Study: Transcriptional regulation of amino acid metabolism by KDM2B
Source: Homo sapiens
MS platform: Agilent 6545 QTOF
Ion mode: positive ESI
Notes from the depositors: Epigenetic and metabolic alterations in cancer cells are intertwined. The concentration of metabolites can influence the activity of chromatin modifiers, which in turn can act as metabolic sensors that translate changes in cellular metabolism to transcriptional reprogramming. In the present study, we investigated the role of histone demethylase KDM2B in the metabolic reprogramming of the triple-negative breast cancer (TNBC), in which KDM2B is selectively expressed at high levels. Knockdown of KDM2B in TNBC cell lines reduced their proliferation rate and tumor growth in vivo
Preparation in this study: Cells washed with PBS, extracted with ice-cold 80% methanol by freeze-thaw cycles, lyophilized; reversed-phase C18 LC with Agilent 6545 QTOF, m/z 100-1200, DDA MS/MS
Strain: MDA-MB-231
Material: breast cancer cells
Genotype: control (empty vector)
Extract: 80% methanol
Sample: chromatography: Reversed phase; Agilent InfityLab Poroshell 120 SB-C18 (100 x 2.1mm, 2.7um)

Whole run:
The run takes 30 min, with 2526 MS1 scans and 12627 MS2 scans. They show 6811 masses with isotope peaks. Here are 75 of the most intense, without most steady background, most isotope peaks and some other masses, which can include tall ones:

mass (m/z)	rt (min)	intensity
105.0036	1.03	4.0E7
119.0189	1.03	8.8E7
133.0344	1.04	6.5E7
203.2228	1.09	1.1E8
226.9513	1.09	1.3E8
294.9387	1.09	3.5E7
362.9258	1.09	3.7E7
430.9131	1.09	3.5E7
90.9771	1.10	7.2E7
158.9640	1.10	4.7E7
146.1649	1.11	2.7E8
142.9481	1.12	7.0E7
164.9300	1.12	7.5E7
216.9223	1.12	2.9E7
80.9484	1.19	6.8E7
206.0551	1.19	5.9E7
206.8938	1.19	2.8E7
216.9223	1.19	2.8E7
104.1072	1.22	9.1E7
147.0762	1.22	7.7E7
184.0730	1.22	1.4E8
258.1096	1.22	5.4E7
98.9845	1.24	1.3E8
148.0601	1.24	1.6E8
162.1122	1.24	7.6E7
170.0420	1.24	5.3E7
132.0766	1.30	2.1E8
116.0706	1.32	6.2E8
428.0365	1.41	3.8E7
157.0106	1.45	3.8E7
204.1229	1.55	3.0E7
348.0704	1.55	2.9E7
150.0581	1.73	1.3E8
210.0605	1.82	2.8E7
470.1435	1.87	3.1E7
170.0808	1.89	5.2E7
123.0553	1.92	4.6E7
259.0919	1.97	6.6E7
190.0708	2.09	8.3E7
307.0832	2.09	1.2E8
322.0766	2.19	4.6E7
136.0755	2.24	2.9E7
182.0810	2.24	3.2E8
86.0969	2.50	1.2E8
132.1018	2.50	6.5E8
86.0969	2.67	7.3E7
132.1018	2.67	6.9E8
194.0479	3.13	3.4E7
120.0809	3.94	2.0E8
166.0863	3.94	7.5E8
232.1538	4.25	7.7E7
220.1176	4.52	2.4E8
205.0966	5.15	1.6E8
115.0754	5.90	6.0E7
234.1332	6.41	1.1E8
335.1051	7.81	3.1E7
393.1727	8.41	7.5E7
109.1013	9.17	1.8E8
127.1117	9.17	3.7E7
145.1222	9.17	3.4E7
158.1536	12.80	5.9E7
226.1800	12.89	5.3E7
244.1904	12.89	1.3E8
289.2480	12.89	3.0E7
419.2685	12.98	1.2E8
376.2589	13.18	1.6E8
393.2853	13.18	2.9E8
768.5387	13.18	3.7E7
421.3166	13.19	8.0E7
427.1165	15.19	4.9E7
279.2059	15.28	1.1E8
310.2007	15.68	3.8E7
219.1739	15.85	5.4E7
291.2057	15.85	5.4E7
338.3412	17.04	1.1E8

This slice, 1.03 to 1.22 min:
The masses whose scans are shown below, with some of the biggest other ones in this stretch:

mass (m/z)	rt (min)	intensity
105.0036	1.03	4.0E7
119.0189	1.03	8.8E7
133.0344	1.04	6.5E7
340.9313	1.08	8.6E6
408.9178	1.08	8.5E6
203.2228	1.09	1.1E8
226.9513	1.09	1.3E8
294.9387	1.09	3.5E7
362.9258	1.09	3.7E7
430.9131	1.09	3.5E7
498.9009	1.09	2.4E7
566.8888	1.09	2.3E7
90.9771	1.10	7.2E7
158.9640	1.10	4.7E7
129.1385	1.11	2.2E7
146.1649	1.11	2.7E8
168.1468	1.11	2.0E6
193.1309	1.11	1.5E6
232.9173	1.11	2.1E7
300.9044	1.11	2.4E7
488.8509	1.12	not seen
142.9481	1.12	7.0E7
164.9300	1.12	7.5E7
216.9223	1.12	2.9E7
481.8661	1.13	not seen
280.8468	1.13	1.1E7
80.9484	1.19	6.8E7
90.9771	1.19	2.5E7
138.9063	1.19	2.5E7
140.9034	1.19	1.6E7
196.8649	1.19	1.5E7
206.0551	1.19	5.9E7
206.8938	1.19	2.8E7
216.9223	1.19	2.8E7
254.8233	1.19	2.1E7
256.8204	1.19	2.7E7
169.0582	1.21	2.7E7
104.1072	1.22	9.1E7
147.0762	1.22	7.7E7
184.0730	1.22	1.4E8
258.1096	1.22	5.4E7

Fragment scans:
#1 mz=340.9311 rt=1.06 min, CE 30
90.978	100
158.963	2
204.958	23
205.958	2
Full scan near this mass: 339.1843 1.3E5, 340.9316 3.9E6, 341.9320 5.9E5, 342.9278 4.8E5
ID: Likely inorganic or metal-containing ion.

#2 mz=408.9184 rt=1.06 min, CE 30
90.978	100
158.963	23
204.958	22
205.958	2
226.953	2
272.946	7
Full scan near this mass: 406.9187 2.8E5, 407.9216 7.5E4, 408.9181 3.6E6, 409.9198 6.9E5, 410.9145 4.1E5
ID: Likely inorganic or metal-containing ion.

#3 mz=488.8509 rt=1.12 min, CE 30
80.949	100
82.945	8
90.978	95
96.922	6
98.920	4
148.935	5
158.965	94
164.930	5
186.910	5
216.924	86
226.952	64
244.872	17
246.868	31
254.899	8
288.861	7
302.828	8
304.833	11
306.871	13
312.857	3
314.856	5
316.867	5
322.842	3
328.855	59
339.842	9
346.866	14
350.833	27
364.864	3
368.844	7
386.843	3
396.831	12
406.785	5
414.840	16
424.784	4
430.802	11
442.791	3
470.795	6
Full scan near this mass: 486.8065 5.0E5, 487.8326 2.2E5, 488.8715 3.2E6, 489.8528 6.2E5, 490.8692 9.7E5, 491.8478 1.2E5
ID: Likely inorganic or metal-containing ion.

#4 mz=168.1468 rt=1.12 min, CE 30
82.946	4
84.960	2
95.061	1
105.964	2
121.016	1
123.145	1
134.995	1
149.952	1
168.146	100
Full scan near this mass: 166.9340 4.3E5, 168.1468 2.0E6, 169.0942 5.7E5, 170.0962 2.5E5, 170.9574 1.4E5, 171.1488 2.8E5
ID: Composition C7H19N3Na+; not identified further. Another ion of the same compound would help confirm this.

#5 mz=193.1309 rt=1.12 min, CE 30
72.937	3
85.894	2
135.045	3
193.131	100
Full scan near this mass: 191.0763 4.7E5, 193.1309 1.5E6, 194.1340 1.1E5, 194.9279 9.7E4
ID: Ion formula probably C9H18N2NaO+. Another ion of the same compound would help confirm this.

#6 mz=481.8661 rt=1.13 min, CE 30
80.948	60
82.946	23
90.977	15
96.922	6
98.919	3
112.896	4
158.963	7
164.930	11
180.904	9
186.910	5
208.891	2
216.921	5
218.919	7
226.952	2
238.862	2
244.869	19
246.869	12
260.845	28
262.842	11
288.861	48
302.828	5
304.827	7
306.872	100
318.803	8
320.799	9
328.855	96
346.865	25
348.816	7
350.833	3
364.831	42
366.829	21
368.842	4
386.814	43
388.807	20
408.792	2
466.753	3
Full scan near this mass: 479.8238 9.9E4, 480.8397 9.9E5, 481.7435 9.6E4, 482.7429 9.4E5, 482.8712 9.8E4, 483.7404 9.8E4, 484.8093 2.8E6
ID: Likely inorganic or metal-containing ion.

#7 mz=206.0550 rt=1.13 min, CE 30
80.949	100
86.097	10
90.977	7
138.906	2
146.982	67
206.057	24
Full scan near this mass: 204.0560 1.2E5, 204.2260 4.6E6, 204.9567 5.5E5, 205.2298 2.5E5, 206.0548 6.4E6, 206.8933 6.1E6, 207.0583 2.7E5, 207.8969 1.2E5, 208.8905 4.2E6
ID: Composition C5H14NNaO4P+; not identified further.

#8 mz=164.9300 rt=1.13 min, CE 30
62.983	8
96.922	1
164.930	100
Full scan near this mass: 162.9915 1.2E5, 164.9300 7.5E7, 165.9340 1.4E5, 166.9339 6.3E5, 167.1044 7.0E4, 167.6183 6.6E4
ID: Likely inorganic or metal-containing ion. A better scan would help confirm this.

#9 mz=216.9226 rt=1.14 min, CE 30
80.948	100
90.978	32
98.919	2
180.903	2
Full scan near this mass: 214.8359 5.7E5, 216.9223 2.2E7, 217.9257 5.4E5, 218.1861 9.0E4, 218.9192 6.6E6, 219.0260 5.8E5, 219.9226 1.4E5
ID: Probably not a sample metabolite as such: salt cluster ion, C2O2ClF3Na3+.

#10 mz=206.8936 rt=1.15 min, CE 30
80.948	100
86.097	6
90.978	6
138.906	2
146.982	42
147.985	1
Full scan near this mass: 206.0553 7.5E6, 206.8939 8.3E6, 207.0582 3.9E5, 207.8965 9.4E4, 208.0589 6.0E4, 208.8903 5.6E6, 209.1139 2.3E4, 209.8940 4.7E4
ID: Likely inorganic or metal-containing ion.

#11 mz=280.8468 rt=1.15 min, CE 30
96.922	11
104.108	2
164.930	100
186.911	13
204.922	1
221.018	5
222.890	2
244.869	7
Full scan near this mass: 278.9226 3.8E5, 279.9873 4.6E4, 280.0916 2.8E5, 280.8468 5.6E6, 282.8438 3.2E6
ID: Likely inorganic or metal-containing ion.

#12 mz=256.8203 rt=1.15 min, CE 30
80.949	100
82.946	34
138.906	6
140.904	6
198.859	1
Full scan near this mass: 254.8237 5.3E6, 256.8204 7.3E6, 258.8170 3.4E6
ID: Likely inorganic or metal-containing ion.

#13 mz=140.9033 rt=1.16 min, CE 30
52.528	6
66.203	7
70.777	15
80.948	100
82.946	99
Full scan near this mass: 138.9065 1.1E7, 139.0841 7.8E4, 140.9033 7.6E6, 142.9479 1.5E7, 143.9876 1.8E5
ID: Composition CHCl3Na+; not identified further. Much of the strong signal is not assigned to this ion.

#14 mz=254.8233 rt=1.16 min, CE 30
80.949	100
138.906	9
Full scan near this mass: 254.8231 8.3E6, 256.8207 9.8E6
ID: Probably not a sample metabolite as such: salt cluster ion, Cl4Na5+.

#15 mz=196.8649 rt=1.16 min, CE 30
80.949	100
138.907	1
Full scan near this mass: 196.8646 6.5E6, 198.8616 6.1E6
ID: Probably not a sample metabolite as such: salt cluster ion, Cl3Na4+.

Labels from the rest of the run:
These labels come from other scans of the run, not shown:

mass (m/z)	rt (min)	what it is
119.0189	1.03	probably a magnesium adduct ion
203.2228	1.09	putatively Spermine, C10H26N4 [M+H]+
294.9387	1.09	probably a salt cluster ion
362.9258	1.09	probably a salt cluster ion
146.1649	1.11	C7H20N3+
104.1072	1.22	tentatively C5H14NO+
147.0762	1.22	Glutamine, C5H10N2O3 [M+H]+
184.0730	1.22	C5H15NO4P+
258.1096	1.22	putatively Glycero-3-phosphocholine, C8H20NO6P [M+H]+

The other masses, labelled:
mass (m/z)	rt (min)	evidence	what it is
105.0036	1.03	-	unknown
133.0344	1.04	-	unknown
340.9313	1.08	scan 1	probably an inorganic or metal-containing ion
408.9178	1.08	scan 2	probably an inorganic or metal-containing ion
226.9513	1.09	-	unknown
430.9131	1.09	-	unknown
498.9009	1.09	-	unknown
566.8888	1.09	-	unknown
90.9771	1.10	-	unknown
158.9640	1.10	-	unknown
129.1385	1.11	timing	probably [M+H-NH3]+ of the molecule that gives 146.1649 (C7H19N3)
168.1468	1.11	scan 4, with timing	probably [M+Na]+ of the molecule that gives 146.1649 (C7H19N3)
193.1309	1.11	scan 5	tentatively C9H18N2NaO+
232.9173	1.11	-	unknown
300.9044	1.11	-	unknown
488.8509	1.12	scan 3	probably an inorganic or metal-containing ion (not in the survey scan, so doubtful)
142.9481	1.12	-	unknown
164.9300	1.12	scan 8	probably an inorganic or metal-containing ion
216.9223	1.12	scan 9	probably a salt cluster ion
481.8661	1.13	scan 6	probably an inorganic or metal-containing ion (not in the survey scan, so doubtful)
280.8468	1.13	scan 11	probably an inorganic or metal-containing ion
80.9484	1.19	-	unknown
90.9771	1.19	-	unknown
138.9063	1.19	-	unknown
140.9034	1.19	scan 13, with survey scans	probably an isotope peak of 138.9063, and not the ion that its scan alone suggests
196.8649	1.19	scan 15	probably a salt cluster ion
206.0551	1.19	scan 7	probably C5H14NNaO4P+
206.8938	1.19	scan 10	probably an inorganic or metal-containing ion
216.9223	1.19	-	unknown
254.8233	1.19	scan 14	probably a salt cluster ion
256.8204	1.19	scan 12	probably an inorganic or metal-containing ion
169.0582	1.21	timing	probably [M+Na]+ of the molecule that gives 147.0762 (Glutamine)

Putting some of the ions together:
- At 1.11 min, 3 masses probably come from one molecule, C7H19N3: 146.1649 [M+H]+, 168.1468 [M+Na]+ and 129.1385 [M+H-NH3]+.
- At 1.22 min, 2 masses probably come from one molecule, Glutamine (C5H10N2O3): 147.0762 [M+H]+ and 169.0582 [M+Na]+.